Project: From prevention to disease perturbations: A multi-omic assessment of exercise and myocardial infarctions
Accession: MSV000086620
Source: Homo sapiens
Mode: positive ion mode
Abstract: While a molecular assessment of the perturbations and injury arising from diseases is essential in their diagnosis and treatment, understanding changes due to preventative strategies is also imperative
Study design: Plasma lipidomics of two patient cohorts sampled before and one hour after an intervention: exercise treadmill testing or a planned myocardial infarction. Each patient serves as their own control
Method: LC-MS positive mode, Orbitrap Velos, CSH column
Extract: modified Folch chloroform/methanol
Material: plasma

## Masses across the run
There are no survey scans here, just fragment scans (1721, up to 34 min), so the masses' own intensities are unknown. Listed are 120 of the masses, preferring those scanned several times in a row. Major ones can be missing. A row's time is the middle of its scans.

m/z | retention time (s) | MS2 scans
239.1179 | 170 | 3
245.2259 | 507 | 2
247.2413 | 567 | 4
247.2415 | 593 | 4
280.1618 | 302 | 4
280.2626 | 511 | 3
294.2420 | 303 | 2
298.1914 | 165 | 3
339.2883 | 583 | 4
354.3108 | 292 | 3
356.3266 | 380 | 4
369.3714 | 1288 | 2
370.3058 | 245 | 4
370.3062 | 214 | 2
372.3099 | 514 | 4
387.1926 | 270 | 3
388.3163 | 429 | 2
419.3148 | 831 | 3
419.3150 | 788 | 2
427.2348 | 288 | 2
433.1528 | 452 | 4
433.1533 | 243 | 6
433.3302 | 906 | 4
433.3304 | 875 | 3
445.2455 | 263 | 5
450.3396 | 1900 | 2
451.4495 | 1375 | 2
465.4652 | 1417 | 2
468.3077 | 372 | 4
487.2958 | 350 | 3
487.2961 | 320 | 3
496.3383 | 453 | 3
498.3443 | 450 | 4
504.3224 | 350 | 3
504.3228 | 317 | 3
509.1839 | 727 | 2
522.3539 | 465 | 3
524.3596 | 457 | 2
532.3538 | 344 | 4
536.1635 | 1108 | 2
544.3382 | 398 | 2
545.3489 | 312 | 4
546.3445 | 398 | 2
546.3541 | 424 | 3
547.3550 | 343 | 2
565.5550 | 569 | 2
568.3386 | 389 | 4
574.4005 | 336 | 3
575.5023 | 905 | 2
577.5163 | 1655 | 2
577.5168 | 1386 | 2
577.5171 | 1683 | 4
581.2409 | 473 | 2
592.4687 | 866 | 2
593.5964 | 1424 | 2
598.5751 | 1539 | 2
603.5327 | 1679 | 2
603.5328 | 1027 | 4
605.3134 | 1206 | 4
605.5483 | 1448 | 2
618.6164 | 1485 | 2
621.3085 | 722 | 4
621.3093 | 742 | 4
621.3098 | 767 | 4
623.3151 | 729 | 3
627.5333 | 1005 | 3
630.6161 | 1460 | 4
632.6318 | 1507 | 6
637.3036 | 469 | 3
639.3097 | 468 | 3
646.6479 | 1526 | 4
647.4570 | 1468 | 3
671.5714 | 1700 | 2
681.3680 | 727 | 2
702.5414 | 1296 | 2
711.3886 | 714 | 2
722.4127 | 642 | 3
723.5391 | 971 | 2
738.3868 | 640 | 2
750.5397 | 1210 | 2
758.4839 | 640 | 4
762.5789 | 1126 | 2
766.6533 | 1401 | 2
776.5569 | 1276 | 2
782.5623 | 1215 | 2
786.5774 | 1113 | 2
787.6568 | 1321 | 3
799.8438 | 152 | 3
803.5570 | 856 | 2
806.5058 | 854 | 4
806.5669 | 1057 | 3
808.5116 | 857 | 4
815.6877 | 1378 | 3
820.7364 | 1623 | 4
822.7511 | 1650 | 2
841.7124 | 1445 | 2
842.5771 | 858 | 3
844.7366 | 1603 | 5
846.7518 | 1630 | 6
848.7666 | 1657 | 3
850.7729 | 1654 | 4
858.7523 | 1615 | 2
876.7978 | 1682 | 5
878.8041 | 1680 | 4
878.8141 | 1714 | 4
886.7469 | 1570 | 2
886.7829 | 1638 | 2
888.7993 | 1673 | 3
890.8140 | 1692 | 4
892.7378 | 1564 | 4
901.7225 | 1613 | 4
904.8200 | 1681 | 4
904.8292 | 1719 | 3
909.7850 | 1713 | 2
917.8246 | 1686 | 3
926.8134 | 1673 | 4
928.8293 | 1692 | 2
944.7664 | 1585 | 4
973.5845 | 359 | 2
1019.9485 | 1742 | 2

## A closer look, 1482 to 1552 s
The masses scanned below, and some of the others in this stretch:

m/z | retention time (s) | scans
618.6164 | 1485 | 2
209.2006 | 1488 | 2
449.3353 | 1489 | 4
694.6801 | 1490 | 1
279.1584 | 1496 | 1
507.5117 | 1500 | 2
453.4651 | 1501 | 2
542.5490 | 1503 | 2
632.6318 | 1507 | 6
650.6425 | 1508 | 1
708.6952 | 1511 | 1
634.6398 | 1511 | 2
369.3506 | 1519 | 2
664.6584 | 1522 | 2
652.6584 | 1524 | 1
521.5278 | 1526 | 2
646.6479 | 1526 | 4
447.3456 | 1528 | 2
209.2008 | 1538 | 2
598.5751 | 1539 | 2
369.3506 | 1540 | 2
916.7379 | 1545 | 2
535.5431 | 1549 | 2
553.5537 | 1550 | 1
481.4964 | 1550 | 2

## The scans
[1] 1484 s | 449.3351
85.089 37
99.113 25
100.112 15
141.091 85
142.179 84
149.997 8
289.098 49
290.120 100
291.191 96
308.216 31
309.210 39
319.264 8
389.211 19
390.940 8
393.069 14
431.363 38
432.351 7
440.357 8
Best ion formula, uncertain: C26H45N2O4+. This scan alone may not settle the call. Some main peaks are unassigned, so the spectrum may be mixed.

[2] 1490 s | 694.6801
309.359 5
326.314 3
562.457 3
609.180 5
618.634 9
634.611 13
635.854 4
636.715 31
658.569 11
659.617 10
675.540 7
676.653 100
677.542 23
Likely inorganic or metal-containing ion. Estimated probability 0.65.

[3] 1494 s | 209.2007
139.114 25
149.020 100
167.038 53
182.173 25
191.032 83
The ion is C13H25N2+. This scan alone may not settle the call. Some main peaks are unassigned, so the spectrum may be mixed.

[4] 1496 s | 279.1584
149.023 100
C16H23O4+; most likely C16H22O4 as [M+H]+. No structure assigned. Estimated probability 0.77. Class: Benzene and substituted derivatives.
Peak formulas, by exact mass: 149.023 C8H5O3+
Ranked candidates for C16H22O4 [M+H]+: Dibutyl phthalate, CCCCOC(=O)c1ccccc1C(=O)OCCCC (0.27); Diisobutyl phthalate, CC(C)COC(=O)c1ccccc1C(=O)OCC(C)C (0.06); Octyl hydrogen phthalate, CCCCCCCCOC(=O)c1ccccc1C(=O)O (0.05); something else (0.62)

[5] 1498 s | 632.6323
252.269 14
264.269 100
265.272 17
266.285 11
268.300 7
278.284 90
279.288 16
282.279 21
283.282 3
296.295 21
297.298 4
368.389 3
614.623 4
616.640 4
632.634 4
Fragments are those of a ceramide. Mass fits Cer 42:1;O2, C42H83NO3, as [M+H-H2O]+. Sum composition; the individual chains are not resolved.
Peak formulas, by exact mass: 252.269 C17H34N+; 264.269 C18H34N+; 266.285 C18H36N+; 268.300 C18H38N+; 278.284 C19H36N+; 282.279 C18H36NO+; 296.295 C19H38NO+; 632.634 precursor

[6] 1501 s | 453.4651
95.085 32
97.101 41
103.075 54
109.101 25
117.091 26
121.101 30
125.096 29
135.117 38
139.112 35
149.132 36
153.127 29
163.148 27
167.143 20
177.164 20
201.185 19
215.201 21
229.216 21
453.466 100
Best ion formula, uncertain: C30H61O2+. Estimated probability 0.81. Class: Fatty Acyls.
Peak formulas, by exact mass: 95.085 C7H11+; 97.101 C7H13+; 103.075 C5H11O2+; 109.101 C8H13+; 117.091 C6H13O2+; 121.101 C9H13+; 125.096 C8H13O+; 135.117 C10H15+; 139.112 C9H15O+; 149.132 C11H17+; 153.127 C10H17O+; 163.148 C12H19+; 167.143 C11H19O+; 177.164 C13H21+; 201.185 C12H25O2+; 215.201 C13H27O2+; 229.216 C14H29O2+; 453.466 precursor

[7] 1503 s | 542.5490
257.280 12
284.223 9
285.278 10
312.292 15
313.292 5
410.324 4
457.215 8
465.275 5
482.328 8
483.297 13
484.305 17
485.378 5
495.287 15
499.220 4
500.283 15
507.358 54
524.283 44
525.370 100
Best ion formula, uncertain: C34H72NO3+.

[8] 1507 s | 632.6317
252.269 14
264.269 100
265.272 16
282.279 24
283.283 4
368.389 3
Cer 18:1;O2/24:0, C42H83NO3, [M+H-H2O]+; ceramide by its class-specific fragments. Double-bond positions are not determined.
Peak formulas, by exact mass: 252.269 C17H34N+; 264.269 C18H34N+; 282.279 C18H36NO+

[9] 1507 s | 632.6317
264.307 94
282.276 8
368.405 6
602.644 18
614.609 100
The ion is C42H82NO2+. This scan alone may not settle the call. Some main peaks are unassigned, so the spectrum may be mixed.

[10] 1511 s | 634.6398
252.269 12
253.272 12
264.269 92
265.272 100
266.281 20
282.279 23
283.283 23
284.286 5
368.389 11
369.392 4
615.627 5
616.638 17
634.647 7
Likely inorganic or metal-containing ion. This scan alone may not settle the call. Estimated probability 0.78.

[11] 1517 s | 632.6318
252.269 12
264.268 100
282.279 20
The fragments point to ceramide: Cer 18:1;O2/24:0, C42H83NO3, [M+H-H2O]+.
Peak formulas, by exact mass: 252.269 C17H34N+; 264.268 C18H34N+; 282.279 C18H36NO+

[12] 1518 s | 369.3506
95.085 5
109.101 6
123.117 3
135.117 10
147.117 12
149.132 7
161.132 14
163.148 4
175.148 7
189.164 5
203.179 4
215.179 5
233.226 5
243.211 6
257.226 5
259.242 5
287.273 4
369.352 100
The ion is C27H45+. Estimated probability 1.00. Class: Steroids and steroid derivatives.
Peak formulas, by exact mass: 95.085 C7H11+; 109.101 C8H13+; 123.117 C9H15+; 135.117 C10H15+; 147.117 C11H15+; 149.132 C11H17+; 161.132 C12H17+; 163.148 C12H19+; 175.148 C13H19+; 189.164 C14H21+; 203.179 C15H23+; 215.179 C16H23+; 233.226 C17H29+; 243.211 C18H27+; 257.226 C19H29+; 259.242 C19H31+; 287.273 C21H35+ (C6H10 lost); 369.352 precursor

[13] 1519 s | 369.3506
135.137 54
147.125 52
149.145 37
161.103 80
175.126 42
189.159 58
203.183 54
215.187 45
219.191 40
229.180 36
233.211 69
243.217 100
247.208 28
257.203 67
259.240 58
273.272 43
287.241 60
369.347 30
Best ion formula, uncertain: C27H45+. This scan alone may not settle the call. Some main peaks are unassigned, so the spectrum may be mixed.

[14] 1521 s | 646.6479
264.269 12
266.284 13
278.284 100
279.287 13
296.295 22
The ion is C43H84NO2+. Estimated probability 0.99. Class: Sphingolipids.
Peak formulas, by exact mass: 264.269 C18H34N+; 266.284 C18H36N+; 278.284 C19H36N+; 296.295 C19H38NO+

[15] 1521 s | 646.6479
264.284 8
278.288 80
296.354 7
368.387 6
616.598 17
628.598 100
Best ion formula, uncertain: C43H84NO2+. Some main peaks are unassigned, so the spectrum may be mixed.

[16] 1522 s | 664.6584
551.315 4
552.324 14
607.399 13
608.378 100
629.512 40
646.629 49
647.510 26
Best ion formula, uncertain: C43H86NO3+. Some main peaks are unassigned, so the spectrum may be mixed.

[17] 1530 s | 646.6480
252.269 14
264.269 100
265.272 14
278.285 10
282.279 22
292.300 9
Lipid: Cer 18:1;O2/25:0 (C43H85NO3, [M+H-H2O]+).
Peak formulas, by exact mass: 252.269 C17H34N+; 264.269 C18H34N+; 278.285 C19H36N+; 282.279 C18H36NO+; 292.300 C20H38N+

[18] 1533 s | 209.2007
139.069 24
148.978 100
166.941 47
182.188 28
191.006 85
The ion is C13H25N2+. This scan alone may not settle the call. Some main peaks are unassigned, so the spectrum may be mixed.

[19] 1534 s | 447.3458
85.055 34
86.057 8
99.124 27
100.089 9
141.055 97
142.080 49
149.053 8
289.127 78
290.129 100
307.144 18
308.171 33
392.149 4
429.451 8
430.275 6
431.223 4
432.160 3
Best ion formula, uncertain: C28H47O4+. Some main peaks are unassigned, so the spectrum may be mixed.

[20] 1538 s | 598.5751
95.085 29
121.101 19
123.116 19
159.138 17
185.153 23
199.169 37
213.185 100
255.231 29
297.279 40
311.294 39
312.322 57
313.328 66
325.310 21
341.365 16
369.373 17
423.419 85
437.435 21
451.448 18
C37H76NO4+; most likely C37H72O4 as [M+NH4]+. No structure assigned. Estimated probability 0.87.
Peak formulas, by exact mass: 95.085 C7H11+; 121.101 C9H13+; 123.116 C9H15+; 159.138 C9H19O2+; 185.153 C11H21O2+; 199.169 C12H23O2+; 213.185 C13H25O2+; 255.231 C16H31O2+; 297.279 C19H37O2+; 311.294 C20H39O2+; 325.310 C21H41O2+; 369.373 C24H49O2+; 423.419 C28H55O2+; 437.435 C29H57O2+
Ranked candidates for C37H72O4 [M+NH4]+: 7-tetracosanoyloxytridecanoic acid, CCCCCCCCCCCCCCCCCCCCCCCC(=O)OC(CCCCCC)CCCCCC(=O)O (0.11); CCCCCCCCCCCCCCCCCCCC(CCCCCCCC(=O)O)OC(=O)CCCCCCCC (in silico) (0.04); something else (0.85)

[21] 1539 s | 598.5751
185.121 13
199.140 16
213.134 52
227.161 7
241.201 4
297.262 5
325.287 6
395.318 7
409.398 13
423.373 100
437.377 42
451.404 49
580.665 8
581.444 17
Best ion formula, uncertain: C37H76NO4+. Some main peaks are unassigned, so the spectrum may be mixed.

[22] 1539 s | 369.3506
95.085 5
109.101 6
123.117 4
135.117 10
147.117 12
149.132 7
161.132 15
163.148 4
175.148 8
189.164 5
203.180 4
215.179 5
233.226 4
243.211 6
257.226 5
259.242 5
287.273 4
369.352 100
The ion is C27H45+. Estimated probability 1.00. Class: Steroids and steroid derivatives.
Peak formulas, by exact mass: 95.085 C7H11+; 109.101 C8H13+; 123.117 C9H15+; 135.117 C10H15+; 147.117 C11H15+; 149.132 C11H17+; 161.132 C12H17+; 163.148 C12H19+; 175.148 C13H19+; 189.164 C14H21+; 203.180 C15H23+; 215.179 C16H23+; 233.226 C17H29+; 243.211 C18H27+; 257.226 C19H29+; 259.242 C19H31+; 287.273 C21H35+ (C6H10 lost); 369.352 precursor

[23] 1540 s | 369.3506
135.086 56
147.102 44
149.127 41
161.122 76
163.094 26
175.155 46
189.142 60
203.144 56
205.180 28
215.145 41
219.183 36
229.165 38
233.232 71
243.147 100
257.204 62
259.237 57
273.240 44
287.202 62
Best ion formula, uncertain: C27H45+. This scan alone may not settle the call. Some main peaks are unassigned, so the spectrum may be mixed.

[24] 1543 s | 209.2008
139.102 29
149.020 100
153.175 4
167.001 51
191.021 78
The ion is C13H25N2+. This scan alone may not settle the call. Some main peaks are unassigned, so the spectrum may be mixed.

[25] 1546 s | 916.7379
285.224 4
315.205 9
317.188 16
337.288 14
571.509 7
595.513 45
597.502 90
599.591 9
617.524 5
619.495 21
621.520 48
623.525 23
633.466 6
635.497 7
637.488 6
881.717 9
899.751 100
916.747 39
Best ion formula, uncertain: C59H98NO6+. Estimated probability 0.76. Class: Glycerolipids.
Peak formulas, by exact mass: 317.188 C23H25O+; 337.288 C25H37+; 571.509 C38H67O3+; 595.513 C43H65N+•; 597.502 C43H65O+; 619.495 C38H67O6+; 623.525 C38H71O6+; 916.747 precursor

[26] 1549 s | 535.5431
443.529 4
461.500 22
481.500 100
Best ion formula, uncertain: C36H71O2+. This scan alone may not settle the call. Estimated probability 0.85.
Peak formulas, by exact mass: 481.500 C32H65O2+ (C4H6 lost)
Ranked candidates for C36H70O2 [M+H]+: octadecyl octadec-10-enoate, CCCCCCCC=CCCCCCCCCC(=O)OCCCCCCCCCCCCCCCCCC (0.05); tetradecyl (Z)-docos-13-enoate, CCCCCCCCC=CCCCCCCCCCCCC(=O)OCCCCCCCCCCCCCC (0.04); [(Z)-docos-13-enyl] tetradecanoate, CCCCCCCCC=CCCCCCCCCCCCCOC(=O)CCCCCCCCCCCCC (0.03); something else (0.88)

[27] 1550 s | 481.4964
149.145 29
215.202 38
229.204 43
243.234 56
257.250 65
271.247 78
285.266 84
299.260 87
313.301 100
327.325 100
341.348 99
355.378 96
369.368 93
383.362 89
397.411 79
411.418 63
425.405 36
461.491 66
Best ion formula, uncertain: C32H65O2+. This scan alone may not settle the call. Some main peaks are unassigned, so the spectrum may be mixed.

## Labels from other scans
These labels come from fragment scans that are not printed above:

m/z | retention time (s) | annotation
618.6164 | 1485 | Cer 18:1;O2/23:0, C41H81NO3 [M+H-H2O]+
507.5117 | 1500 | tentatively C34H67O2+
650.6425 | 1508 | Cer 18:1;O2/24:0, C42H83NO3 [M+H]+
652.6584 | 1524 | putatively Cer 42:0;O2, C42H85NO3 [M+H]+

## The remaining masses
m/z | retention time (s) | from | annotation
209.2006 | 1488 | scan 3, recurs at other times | probably C13H25N2+ (the spectrum may be mixed) (perhaps background, or a peak's tail)
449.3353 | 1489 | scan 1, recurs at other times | tentatively C26H45N2O4+ (the spectrum may be mixed) (perhaps background, or a peak's tail)
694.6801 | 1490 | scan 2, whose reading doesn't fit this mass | unknown
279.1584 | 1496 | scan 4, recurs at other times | probably C16H22O4 [M+H]+ (perhaps background, or a peak's tail)
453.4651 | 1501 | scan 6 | tentatively C30H61O2+
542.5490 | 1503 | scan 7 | tentatively C34H72NO3+
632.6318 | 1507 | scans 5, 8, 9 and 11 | Cer 42:1;O2, C42H83NO3 [M+H-H2O]+
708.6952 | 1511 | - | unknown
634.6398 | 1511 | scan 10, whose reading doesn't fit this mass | unknown
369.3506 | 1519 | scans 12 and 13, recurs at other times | C27H45+ (perhaps background, or a peak's tail)
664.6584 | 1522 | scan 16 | tentatively C43H86NO3+ (the spectrum may be mixed)
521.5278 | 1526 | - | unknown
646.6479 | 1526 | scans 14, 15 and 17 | Cer 18:1;O2/25:0, C43H85NO3 [M+H-H2O]+
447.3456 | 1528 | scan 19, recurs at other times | tentatively C28H47O4+ (the spectrum may be mixed) (perhaps background, or a peak's tail)
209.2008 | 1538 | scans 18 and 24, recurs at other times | probably C13H25N2+ (the spectrum may be mixed) (perhaps background, or a peak's tail)
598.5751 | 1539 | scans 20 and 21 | probably C37H72O4 [M+NH4]+
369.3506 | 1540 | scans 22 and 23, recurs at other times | C27H45+ (perhaps background, or a peak's tail)
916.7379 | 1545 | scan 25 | tentatively C59H98NO6+
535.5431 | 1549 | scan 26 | tentatively C36H71O2+
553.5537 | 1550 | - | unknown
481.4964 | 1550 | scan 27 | tentatively C32H65O2+ (the spectrum may be mixed)